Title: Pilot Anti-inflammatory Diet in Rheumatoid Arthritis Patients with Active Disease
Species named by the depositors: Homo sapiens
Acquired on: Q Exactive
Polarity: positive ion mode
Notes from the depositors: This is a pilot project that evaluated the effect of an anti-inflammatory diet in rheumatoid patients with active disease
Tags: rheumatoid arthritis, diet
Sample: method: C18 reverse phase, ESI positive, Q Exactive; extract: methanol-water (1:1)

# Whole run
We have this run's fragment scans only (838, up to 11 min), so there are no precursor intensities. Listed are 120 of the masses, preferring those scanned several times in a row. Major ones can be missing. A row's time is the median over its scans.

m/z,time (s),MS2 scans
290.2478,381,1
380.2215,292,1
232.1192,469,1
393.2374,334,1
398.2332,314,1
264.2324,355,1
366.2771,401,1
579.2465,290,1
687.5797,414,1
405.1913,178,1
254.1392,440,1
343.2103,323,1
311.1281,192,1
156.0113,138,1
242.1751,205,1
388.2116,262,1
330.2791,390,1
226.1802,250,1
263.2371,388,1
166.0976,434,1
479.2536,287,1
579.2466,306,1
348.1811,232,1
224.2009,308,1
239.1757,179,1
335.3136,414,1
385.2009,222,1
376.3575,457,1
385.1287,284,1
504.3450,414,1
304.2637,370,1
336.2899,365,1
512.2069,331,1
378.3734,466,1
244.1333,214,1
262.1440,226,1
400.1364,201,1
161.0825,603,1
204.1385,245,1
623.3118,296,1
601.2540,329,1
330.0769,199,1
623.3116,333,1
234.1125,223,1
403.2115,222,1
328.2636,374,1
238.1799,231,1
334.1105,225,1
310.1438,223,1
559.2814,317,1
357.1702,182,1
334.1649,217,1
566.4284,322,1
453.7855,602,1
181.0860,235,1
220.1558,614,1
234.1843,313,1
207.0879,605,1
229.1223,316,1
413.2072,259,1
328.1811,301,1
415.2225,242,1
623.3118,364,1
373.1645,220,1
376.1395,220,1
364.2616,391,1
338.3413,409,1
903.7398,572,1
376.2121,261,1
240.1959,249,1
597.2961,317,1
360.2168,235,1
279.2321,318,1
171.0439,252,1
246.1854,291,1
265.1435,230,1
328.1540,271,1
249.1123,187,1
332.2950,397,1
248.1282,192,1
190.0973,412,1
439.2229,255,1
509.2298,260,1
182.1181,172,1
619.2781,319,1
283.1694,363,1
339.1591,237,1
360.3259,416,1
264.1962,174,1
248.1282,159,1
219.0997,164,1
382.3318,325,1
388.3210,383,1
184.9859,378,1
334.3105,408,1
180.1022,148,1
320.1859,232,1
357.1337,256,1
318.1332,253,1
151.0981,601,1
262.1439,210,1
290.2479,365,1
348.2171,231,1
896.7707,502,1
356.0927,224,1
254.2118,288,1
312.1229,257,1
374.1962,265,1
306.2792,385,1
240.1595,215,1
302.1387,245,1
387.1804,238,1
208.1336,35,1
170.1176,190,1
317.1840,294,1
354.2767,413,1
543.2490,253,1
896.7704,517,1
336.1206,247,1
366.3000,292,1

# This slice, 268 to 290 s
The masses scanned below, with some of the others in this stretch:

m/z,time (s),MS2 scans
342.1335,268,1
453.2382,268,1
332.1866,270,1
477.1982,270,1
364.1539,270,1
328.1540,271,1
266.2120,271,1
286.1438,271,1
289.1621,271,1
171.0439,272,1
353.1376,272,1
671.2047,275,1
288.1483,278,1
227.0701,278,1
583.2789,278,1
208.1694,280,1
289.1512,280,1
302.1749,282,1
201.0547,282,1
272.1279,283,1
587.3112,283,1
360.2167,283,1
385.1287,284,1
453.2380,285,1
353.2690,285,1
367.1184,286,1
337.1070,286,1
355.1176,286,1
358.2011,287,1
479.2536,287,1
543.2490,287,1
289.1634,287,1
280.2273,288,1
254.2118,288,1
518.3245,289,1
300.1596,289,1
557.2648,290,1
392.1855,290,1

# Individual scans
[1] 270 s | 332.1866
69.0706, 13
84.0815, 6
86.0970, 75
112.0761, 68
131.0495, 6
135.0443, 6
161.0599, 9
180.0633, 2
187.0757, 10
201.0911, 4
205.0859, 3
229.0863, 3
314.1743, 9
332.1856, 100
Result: The ion is C19H26NO4+.
Peak assignments:
  69.0706 C5H9+
  84.0815 C5H10N+
  86.0970 C5H12N+
  112.0761 C6H10NO+
  131.0495 C9H7O+
  135.0443 C8H7O2+
  161.0599 C10H9O2+
  187.0757 C12H11O2+
  201.0911 C13H13O2+
  205.0859 C12H13O3+
  229.0863 C14H13O3+
  332.1856 precursor

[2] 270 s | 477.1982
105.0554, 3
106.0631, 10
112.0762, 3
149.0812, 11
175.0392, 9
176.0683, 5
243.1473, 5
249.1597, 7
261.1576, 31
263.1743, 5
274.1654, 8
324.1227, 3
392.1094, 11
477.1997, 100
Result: Fragments with one fitting formula: 149.0812 C6H13O4+, 112.0762 C6H10NO+, 105.0554 C4H9O3+. Formula candidates: C22H29N4O8+ 0.41. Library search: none.

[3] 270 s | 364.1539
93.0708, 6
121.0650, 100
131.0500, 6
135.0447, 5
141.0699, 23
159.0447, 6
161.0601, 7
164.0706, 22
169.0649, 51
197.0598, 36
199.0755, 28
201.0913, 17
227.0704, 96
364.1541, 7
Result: The ion is C22H22NO4+.
Peak assignments:
  93.0708 C7H9+
  121.0650 C8H9O+
  131.0500 C9H7O+
  135.0447 C8H7O2+
  141.0699 C11H9+
  159.0447 C10H7O2+
  161.0601 C10H9O2+
  164.0706 C9H10NO2+
  169.0649 C12H9O+
  197.0598 C13H9O2+
  199.0755 C13H11O2+
  201.0913 C13H13O2+
  227.0704 C14H11O3+
  364.1541 precursor

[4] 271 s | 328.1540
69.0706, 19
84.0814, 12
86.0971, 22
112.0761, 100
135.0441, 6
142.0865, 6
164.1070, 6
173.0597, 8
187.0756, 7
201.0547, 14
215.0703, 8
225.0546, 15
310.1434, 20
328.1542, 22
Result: Likely formula C19H21NO4 ([M+H]+, ion C19H22NO4+). Class: Benzodioxoles.
Peak assignments:
  69.0706 C5H9+
  84.0814 C5H10N+
  86.0971 C5H12N+
  112.0761 C6H10NO+
  135.0441 C8H7O2+
  142.0865 C7H12NO2+
  164.1070 C10H14NO+
  173.0597 C11H9O2+
  187.0756 C12H11O2+
  201.0547 C12H9O3+
  215.0703 C13H11O3+
  225.0546 C14H9O3+
  310.1434 C19H20NO3+
  328.1542 precursor

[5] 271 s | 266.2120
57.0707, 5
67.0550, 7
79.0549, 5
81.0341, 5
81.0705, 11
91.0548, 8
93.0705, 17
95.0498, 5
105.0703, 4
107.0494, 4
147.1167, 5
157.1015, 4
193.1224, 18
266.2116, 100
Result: Likely formula C16H27NO2 ([M+H]+, ion C16H28NO2+).
Peak assignments:
  57.0707 C4H9+
  67.0550 C5H7+
  79.0549 C6H7+
  81.0341 C5H5O+
  81.0705 C6H9+
  91.0548 C7H7+
  93.0705 C7H9+
  95.0498 C6H7O+
  105.0703 C8H9+
  107.0494 C7H7O+
  147.1167 C11H15+
  193.1224 C12H17O2+
  266.2116 precursor

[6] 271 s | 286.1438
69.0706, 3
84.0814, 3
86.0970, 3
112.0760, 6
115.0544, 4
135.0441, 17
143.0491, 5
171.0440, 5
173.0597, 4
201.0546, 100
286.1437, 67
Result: C17H19NO3, seen as [M+H]+. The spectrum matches Piperine, O=C(C=CC=Cc1ccc2c(c1)OCO2)N1CCCCC1 (MSI level 2).
Peak assignments:
  69.0706 C5H9+
  84.0814 C5H10N+ tetrahydropyridinium (piperidine type)
  86.0970 C5H12N+ (*N1CCCCC1)
  112.0760 C6H10NO+ (*C(=O)N1CCCCC1)
  115.0544 C9H7+
  135.0441 C8H7O2+
  143.0491 C10H7O+
  171.0440 C11H7O2+
  173.0597 C11H9O2+ (*C=CC=Cc1ccc2c(c1)OCO2)
  201.0546 C12H9O3+ (*C(=O)C=CC=Cc1ccc2c(c1)OCO2)
  286.1437 precursor

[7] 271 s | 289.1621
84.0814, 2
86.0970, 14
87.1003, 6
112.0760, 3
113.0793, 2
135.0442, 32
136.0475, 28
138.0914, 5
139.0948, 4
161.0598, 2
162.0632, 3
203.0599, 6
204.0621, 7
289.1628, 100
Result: Fragments with one fitting formula: 138.0914 C8H12NO+, 112.0760 C6H10NO+, 86.0970 C5H12N+, 84.0814 C5H10N+. No confident formula. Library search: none.

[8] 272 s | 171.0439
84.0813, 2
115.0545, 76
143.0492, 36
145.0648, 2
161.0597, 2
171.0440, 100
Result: The ion is C11H7O2+.
Peak assignments:
  115.0545 C9H7+
  143.0492 C10H7O+
  171.0440 precursor
Candidates for C11H8O3 [M+H-H2O]+, with the chance of each:
  0.06 Not named, CC1=C(O)C(=O)c2ccccc2C1=O
  0.04 Plumbagin, CC1=CC(=O)c2c(O)cccc2C1=O
  0.90 other

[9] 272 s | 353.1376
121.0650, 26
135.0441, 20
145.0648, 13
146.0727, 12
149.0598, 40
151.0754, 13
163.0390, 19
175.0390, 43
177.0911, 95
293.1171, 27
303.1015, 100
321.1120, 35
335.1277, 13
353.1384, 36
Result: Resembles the [M+H-H2O]+ spectrum of arctigenin (COc1cc(CC2C(=O)OCC2Cc2ccc(OC)c(OC)c2)ccc1O, m/z 355.1540); the precursor differs by -H2. Ion formula C21H21O5+.
Peak assignments:
  121.0650 C8H9O+
  135.0441 C8H7O2+
  145.0648 C10H9O+
  146.0727 C10H10O+•
  149.0598 C9H9O2+
  151.0754 C9H11O2+
  163.0390 C9H7O3+
  175.0390 C10H7O3+
  177.0911 C11H13O2+
  293.1171 C19H17O3+
  303.1015 C20H15O3+
  321.1120 C20H17O4+
  335.1277 C21H19O4+
  353.1384 precursor

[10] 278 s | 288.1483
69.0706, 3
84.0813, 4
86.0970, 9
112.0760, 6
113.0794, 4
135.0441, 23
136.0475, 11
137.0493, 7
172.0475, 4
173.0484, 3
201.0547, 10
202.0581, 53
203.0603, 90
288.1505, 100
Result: Fragments with one fitting formula: 112.0760 C6H10NO+, 86.0970 C5H12N+. No confident formula. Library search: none.

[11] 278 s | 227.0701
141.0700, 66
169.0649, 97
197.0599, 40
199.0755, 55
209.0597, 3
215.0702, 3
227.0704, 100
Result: The ion is C14H11O3+.
Peak assignments:
  141.0700 C11H9+
  169.0649 C12H9O+
  197.0599 C13H9O2+
  199.0755 C13H11O2+
  227.0704 precursor

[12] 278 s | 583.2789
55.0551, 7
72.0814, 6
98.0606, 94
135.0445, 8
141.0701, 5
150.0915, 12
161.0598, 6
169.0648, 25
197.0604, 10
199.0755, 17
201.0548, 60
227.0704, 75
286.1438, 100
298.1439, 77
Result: The ion is C35H39N2O6+.
Peak assignments:
  55.0551 C4H7+
  72.0814 C4H10N+
  98.0606 C5H8NO+
  135.0445 C8H7O2+
  141.0701 C11H9+
  150.0915 C9H12NO+
  161.0598 C10H9O2+
  169.0648 C12H9O+
  197.0604 C13H9O2+
  199.0755 C13H11O2+
  201.0548 C12H9O3+
  227.0704 C14H11O3+
  286.1438 C17H20NO3+
  298.1439 C18H20NO3+

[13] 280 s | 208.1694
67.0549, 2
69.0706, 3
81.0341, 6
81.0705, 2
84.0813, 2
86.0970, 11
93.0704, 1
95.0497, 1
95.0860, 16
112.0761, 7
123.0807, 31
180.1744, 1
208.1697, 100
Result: Tentatively the lipid FA 8:2 amide of piperidine (C13H21NO, [M+H]+).
Peak assignments:
  67.0549 C5H7+
  69.0706 C5H9+
  81.0341 C5H5O+
  81.0705 C6H9+
  84.0813 C5H10N+
  86.0970 C5H12N+
  95.0860 C7H11+
  112.0761 C6H10NO+
  123.0807 C8H11O+
  208.1697 precursor

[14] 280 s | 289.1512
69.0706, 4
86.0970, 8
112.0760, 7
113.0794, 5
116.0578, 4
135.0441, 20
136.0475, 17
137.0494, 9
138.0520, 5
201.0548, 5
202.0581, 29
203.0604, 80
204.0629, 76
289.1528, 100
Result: Fragments with one fitting formula: 112.0760 C6H10NO+, 86.0970 C5H12N+, 69.0706 C5H9+. No confident formula. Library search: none.

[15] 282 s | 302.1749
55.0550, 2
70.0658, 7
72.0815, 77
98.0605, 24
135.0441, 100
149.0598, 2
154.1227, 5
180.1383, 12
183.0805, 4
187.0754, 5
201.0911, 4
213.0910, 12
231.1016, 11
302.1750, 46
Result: [M+H]+ of C18H23NO3; best candidate, uncertain: Piperamide-C7:1, O=C(CCCCC=Cc1ccc2c(c1)OCO2)N1CCCC1.
Peak assignments:
  70.0658 C4H8N+
  72.0815 C4H10N+
  98.0605 C5H8NO+
  135.0441 C8H7O2+
  154.1227 C9H16NO+
  180.1383 C11H18NO+
  187.0754 C12H11O2+
  213.0910 C14H13O2+
  231.1016 C14H15O3+
  302.1750 precursor
Candidates for C18H23NO3 [M+H]+, with the chance of each:
  0.63 Piperamide-C7:1, O=C(CCCCC=Cc1ccc2c(c1)OCO2)N1CCCC1
  0.37 other

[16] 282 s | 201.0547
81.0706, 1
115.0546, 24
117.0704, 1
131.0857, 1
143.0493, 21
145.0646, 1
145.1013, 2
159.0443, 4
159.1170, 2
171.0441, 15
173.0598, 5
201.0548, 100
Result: The ion is C12H9O3+. Class: Benzodioxoles.
Peak assignments:
  115.0546 C9H7+
  117.0704 C9H9+
  143.0493 C10H7O+
  159.0443 C10H7O2+
  171.0441 C11H7O2+
  173.0598 C11H9O2+
  201.0548 precursor

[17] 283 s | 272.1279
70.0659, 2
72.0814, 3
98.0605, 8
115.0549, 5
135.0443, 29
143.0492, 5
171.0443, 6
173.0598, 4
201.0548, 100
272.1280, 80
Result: The ion is C16H18NO3+.
Peak assignments:
  98.0605 C5H8NO+
  115.0549 C9H7+
  135.0443 C8H7O2+
  143.0492 C10H7O+
  171.0443 C11H7O2+
  173.0598 C11H9O2+
  201.0548 C12H9O3+
  272.1280 precursor

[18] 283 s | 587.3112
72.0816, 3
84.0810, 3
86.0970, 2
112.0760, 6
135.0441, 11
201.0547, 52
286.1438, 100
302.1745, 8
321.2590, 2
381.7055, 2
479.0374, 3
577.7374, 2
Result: Best ion formula, uncertain: C35H43N2O6+.
Peak assignments:
  112.0760 C6H10NO+
  135.0441 C8H7O2+
  201.0547 C12H9O3+
  286.1438 C17H20NO3+

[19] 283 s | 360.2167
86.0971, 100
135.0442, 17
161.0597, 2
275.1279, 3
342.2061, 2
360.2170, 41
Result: The ion is C21H30NO4+.
Peak assignments:
  86.0971 C5H12N+
  135.0442 C8H7O2+
  360.2170 precursor

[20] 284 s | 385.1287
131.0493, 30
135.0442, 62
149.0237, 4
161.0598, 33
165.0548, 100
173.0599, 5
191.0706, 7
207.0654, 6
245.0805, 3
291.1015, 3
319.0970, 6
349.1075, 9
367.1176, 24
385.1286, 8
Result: [M+H]+ of C21H20O7; best candidate, uncertain: COc1cc(CC2C(=O)OCC2Cc2ccc3c(c2)OCO3)cc2c1OCO2. Class: Furanoid lignans.
Peak assignments:
  131.0493 C9H7O+
  135.0442 C8H7O2+
  149.0237 C8H5O3+
  161.0598 C10H9O2+
  165.0548 C9H9O3+
  173.0599 C11H9O2+
  191.0706 C11H11O3+
  207.0654 C11H11O4+
  319.0970 C20H15O4+
  349.1075 C21H17O5+
  367.1176 C21H19O6+
  385.1286 precursor
Candidates for C21H20O7 [M+H]+, with the chance of each:
  0.63 COc1cc(CC2C(=O)OCC2Cc2ccc3c(c2)OCO3)cc2c1OCO2
  0.37 other

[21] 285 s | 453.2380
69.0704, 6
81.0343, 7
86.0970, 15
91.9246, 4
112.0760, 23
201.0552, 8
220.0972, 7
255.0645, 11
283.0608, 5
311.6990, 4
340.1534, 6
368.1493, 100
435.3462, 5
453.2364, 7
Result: Likely formula C26H32N2O5 ([M+H]+, ion C26H33N2O5+).
Peak assignments:
  69.0704 C5H9+
  81.0343 C5H5O+
  86.0970 C5H12N+
  112.0760 C6H10NO+
  201.0552 C12H9O3+
  220.0972 C12H14NO3+
  283.0608 C16H11O5+
  368.1493 C21H22NO5+
  453.2364 precursor

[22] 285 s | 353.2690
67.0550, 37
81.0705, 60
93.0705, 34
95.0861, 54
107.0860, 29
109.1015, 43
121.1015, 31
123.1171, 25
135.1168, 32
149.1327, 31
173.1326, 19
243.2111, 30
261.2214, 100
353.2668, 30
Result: Lipid MG 18:3 (C21H36O4, [M+H]+); chains and positions are not fixed.
Peak assignments:
  67.0550 C5H7+
  81.0705 C6H9+
  93.0705 C7H9+
  95.0861 C7H11+
  107.0860 C8H11+
  109.1015 C8H13+
  121.1015 C9H13+
  123.1171 C9H15+
  135.1168 C10H15+
  149.1327 C11H17+
  173.1326 C13H17+
  243.2111 C18H27+
  261.2214 C18H29O+
  353.2668 precursor

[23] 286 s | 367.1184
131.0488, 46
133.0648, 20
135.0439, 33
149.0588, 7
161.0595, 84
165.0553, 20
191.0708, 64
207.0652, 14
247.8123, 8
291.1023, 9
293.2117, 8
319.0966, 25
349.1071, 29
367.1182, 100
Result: Appears at about the same time as scan 20, and together they fit one molecule, C21H20O7, as [M+H]+ there and [M+H-H2O]+ here. So this ion is probably C21H19O6+.
Peak assignments:
  131.0488 C9H7O+
  133.0648 C9H9O+
  135.0439 C8H7O2+
  161.0595 C10H9O2+
  165.0553 C9H9O3+
  191.0708 C11H11O3+
  207.0652 C11H11O4+
  291.1023 C19H15O3+
  319.0966 C20H15O4+
  349.1071 C21H17O5+
  367.1182 precursor

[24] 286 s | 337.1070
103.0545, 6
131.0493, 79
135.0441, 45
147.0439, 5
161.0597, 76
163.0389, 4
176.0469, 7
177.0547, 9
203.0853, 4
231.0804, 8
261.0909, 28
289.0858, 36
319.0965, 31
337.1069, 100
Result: [M+H-H2O]+ of C20H18O6; best candidate, uncertain: Hinokinin, O=C1OCC(Cc2ccc3c(c2)OCO3)C1Cc1ccc2c(c1)OCO2.
Peak assignments:
  103.0545 C8H7+
  131.0493 C9H7O+
  135.0441 C8H7O2+
  147.0439 C9H7O2+
  161.0597 C10H9O2+
  163.0389 C9H7O3+
  177.0547 C10H9O3+
  203.0853 C16H11+
  231.0804 C17H11O+
  261.0909 C18H13O2+
  289.0858 C19H13O3+
  319.0965 C20H15O4+
  337.1069 precursor
Candidates for C20H18O6 [M+H-H2O]+, with the chance of each:
  0.63 Hinokinin, O=C1OCC(Cc2ccc3c(c2)OCO3)C1Cc1ccc2c(c1)OCO2
  0.37 other

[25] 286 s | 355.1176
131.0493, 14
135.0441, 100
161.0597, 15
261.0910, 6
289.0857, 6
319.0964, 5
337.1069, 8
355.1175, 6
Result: Elutes with scan 24, and together they fit one molecule, C20H18O6, as [M+H-H2O]+ there and [M+H]+ here. [M+H]+ of C20H18O6, probably Hinokinin, O=C1OCC(Cc2ccc3c(c2)OCO3)C1Cc1ccc2c(c1)OCO2.
Peak assignments:
  131.0493 C9H7O+
  135.0441 C8H7O2+ methylenedioxybenzyl or methoxybenzoyl
  161.0597 C10H9O2+
  261.0910 C18H13O2+
  289.0857 C19H13O3+
  319.0964 C20H15O4+
  337.1069 C20H17O5+
  355.1175 precursor
Candidates for C20H18O6 [M+H]+, with the chance of each:
  0.78 Hinokinin, O=C1OCC(Cc2ccc3c(c2)OCO3)C1Cc1ccc2c(c1)OCO2
  0.22 other

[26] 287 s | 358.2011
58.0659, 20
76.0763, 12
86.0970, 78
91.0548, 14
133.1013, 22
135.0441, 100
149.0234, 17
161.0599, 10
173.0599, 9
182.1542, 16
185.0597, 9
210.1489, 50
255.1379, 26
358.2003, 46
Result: The ion is C21H28NO4+.
Peak assignments:
  58.0659 C3H8N+
  76.0763 C3H10NO+
  86.0970 C5H12N+
  91.0548 C7H7+
  133.1013 C10H13+
  135.0441 C8H7O2+
  149.0234 C8H5O3+
  161.0599 C10H9O2+
  173.0599 C11H9O2+
  182.1542 C11H20NO+
  185.0597 C12H9O2+
  210.1489 C12H20NO2+
  255.1379 C17H19O2+
  358.2003 precursor

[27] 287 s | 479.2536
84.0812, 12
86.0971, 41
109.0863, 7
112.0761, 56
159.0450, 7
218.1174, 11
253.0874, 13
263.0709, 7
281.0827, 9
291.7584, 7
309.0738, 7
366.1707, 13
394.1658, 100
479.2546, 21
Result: Fragments with one fitting formula: 112.0761 C6H10NO+, 86.0971 C5H12N+, 84.0812 C5H10N+. No confident formula. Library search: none.

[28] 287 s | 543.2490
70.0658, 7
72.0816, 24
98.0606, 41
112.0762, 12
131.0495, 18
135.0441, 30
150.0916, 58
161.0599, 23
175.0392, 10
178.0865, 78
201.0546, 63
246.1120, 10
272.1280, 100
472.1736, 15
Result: Best ion formula, uncertain: C32H35N2O6+. Class: Benzodioxoles.
Peak assignments:
  70.0658 C4H8N+
  72.0816 C4H10N+
  98.0606 C5H8NO+
  112.0762 C6H10NO+
  131.0495 C9H7O+
  135.0441 C8H7O2+
  150.0916 C9H12NO+
  161.0599 C10H9O2+
  175.0392 C10H7O3+
  178.0865 C10H12NO2+
  201.0546 C12H9O3+
  246.1120 C14H16NO3+
  272.1280 C16H18NO3+

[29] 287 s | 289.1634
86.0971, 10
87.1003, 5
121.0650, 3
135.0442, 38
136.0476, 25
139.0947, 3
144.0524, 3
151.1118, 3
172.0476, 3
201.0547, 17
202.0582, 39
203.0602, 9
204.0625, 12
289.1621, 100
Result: Fragments with one fitting formula: 151.1118 C10H15O+, 121.0650 C8H9O+, 86.0971 C5H12N+. No confident formula. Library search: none.

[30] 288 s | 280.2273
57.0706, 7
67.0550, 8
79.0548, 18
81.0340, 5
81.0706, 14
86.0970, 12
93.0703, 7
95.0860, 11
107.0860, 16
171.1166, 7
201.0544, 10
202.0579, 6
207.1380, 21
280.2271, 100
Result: Tentatively the lipid FA 13:3;O amide of isobutylamine (C17H29NO2, [M+H]+).
Peak assignments:
  57.0706 C4H9+
  67.0550 C5H7+
  79.0548 C6H7+
  81.0340 C5H5O+
  81.0706 C6H9+
  86.0970 C5H12N+
  93.0703 C7H9+
  95.0860 C7H11+
  107.0860 C8H11+
  207.1380 C13H19O2+
  280.2271 precursor

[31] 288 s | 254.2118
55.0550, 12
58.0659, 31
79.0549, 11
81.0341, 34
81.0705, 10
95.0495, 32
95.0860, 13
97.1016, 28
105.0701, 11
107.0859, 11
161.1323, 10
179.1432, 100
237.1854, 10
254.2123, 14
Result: Best ion formula, uncertain: C15H28NO2+.
Peak assignments:
  55.0550 C4H7+
  58.0659 C3H8N+
  79.0549 C6H7+
  81.0341 C5H5O+
  81.0705 C6H9+
  95.0495 C6H7O+
  95.0860 C7H11+
  97.1016 C7H13+
  105.0701 C8H9+
  107.0859 C8H11+
  161.1323 C12H17+
  179.1432 C12H19O+
  237.1854 C15H25O2+
  254.2123 precursor

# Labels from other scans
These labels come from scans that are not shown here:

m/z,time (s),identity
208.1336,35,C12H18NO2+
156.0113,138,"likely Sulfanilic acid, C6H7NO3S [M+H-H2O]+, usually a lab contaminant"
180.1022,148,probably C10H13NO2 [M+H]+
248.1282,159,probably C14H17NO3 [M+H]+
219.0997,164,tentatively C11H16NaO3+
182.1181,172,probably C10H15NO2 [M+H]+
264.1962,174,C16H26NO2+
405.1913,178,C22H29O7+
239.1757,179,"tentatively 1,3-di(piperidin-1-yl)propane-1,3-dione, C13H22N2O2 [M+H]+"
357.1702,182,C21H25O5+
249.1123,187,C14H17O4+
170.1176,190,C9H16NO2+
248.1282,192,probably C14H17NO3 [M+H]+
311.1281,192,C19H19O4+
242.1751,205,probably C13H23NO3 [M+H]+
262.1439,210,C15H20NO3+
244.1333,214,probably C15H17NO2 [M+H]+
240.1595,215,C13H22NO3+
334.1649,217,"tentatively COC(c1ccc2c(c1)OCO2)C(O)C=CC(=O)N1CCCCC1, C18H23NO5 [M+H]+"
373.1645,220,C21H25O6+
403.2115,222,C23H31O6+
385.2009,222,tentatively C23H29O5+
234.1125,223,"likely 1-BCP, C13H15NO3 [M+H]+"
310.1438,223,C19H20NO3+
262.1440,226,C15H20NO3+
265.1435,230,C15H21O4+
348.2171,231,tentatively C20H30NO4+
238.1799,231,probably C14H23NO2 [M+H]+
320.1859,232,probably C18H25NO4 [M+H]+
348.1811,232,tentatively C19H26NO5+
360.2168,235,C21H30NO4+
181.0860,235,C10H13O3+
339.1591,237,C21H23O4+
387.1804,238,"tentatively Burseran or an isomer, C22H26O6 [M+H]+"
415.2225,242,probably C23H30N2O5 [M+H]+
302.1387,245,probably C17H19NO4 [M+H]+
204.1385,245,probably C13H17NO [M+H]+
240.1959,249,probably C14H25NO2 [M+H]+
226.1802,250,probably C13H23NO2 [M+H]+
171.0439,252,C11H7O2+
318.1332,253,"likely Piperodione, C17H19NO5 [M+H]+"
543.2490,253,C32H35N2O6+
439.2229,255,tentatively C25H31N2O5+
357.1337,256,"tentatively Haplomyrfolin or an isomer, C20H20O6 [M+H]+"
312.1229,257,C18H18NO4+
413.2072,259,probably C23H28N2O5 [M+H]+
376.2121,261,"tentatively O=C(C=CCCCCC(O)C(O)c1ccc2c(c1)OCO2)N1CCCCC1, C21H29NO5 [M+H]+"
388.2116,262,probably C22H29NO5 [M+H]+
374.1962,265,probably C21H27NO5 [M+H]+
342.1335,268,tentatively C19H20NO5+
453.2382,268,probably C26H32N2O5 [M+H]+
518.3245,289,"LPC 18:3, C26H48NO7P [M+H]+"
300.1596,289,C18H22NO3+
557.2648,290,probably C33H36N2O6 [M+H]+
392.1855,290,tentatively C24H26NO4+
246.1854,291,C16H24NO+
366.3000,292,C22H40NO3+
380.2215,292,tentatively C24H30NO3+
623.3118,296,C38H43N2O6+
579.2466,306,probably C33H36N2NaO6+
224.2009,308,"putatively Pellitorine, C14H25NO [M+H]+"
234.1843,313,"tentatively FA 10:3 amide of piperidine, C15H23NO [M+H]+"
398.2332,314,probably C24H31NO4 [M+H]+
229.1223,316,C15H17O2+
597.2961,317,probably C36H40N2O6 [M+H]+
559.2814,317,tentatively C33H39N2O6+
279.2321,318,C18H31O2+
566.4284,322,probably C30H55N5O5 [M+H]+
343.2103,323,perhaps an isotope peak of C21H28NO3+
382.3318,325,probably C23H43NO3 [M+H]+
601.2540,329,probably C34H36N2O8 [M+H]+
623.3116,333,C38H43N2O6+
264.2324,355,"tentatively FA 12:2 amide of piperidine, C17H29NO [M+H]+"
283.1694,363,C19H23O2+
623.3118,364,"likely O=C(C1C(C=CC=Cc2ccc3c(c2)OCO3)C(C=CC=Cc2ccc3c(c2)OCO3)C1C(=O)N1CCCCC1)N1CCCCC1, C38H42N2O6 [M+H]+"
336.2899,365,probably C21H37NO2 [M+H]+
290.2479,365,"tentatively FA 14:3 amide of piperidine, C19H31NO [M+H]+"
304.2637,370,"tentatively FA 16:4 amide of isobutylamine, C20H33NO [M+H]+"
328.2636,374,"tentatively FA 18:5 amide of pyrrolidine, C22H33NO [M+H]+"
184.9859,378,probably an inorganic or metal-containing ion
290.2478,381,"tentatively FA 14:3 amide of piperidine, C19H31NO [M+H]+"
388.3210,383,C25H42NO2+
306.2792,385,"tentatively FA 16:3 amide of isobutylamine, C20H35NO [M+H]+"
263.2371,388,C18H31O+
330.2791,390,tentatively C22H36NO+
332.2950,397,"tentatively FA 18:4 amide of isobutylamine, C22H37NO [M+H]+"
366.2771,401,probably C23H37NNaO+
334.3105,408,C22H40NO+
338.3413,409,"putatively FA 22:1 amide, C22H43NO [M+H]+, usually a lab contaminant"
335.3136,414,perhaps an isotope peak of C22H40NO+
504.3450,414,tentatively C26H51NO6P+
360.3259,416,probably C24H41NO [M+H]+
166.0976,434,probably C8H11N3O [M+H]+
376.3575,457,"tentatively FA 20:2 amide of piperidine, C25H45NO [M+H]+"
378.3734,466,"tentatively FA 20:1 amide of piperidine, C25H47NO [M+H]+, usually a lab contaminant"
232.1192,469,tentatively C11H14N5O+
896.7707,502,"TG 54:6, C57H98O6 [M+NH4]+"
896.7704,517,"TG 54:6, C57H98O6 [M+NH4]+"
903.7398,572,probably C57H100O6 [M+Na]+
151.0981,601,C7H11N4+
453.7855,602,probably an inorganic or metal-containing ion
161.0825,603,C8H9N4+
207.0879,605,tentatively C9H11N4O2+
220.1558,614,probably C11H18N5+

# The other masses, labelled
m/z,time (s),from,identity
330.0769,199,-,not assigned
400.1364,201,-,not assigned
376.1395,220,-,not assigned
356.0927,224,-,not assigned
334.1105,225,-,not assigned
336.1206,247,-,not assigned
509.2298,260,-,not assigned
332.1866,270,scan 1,C19H26NO4+
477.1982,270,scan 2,not assigned
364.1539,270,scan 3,C22H22NO4+
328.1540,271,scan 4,probably C19H21NO4 [M+H]+
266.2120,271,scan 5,probably C16H27NO2 [M+H]+
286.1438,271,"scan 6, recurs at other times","putatively Piperine, C17H19NO3 [M+H]+ (perhaps background, or a peak's tail)"
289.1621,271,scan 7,not assigned
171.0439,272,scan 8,C11H7O2+
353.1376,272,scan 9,C21H21O5+
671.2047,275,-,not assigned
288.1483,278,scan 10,not assigned
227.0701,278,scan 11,C14H11O3+
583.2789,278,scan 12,C35H39N2O6+
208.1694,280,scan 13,"tentatively FA 8:2 amide of piperidine, C13H21NO [M+H]+"
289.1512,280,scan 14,not assigned
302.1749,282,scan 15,"tentatively Piperamide-C7:1, C18H23NO3 [M+H]+"
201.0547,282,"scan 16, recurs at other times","C12H9O3+ (perhaps background, or a peak's tail)"
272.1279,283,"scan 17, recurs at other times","C16H18NO3+ (perhaps background, or a peak's tail)"
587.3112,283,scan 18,tentatively C35H43N2O6+
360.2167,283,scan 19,C21H30NO4+
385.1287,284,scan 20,"tentatively COc1cc(CC2C(=O)OCC2Cc2ccc3c(c2)OCO3)cc2c1OCO2, C21H20O7 [M+H]+"
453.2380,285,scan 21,probably C26H32N2O5 [M+H]+
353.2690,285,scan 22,"MG 18:3, C21H36O4 [M+H]+"
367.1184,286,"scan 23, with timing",probably [M+H-H2O]+ of the molecule that gives 385.1287 (C21H20O7)
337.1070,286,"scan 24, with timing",probably [M+H-H2O]+ of the molecule that gives 355.1176 (likely Hinokinin)
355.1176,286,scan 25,"likely Hinokinin, C20H18O6 [M+H]+"
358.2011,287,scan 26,C21H28NO4+
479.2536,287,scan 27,not assigned
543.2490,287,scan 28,tentatively C32H35N2O6+
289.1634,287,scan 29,not assigned
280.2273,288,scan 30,"tentatively FA 13:3;O amide of isobutylamine, C17H29NO2 [M+H]+"
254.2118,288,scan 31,tentatively C15H28NO2+
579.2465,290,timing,probably [M+Na]+ of the molecule that gives 557.2648 (C33H36N2O6)
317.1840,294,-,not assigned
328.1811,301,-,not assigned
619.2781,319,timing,probably [M+Na]+ of the molecule that gives 597.2961 (C36H40N2O6)
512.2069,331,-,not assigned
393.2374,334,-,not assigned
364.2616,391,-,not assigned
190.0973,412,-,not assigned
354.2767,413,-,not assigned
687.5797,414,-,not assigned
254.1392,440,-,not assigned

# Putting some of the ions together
- At 284 s, 2 masses probably come from one molecule, tentatively COc1cc(CC2C(=O)OCC2Cc2ccc3c(c2)OCO3)cc2c1OCO2 (C21H20O7): 385.1287 [M+H]+ and 367.1184 [M+H-H2O]+.
- At 286 s, 2 masses probably come from one molecule, likely Hinokinin (C20H18O6): 355.1176 [M+H]+ and 337.1070 [M+H-H2O]+.
- At 290 s, 2 masses probably come from one molecule, C33H36N2O6: 557.2648 [M+H]+ and 579.2465 [M+Na]+.
- At 317 s, 2 masses probably come from one molecule, C36H40N2O6: 597.2961 [M+H]+ and 619.2781 [M+Na]+.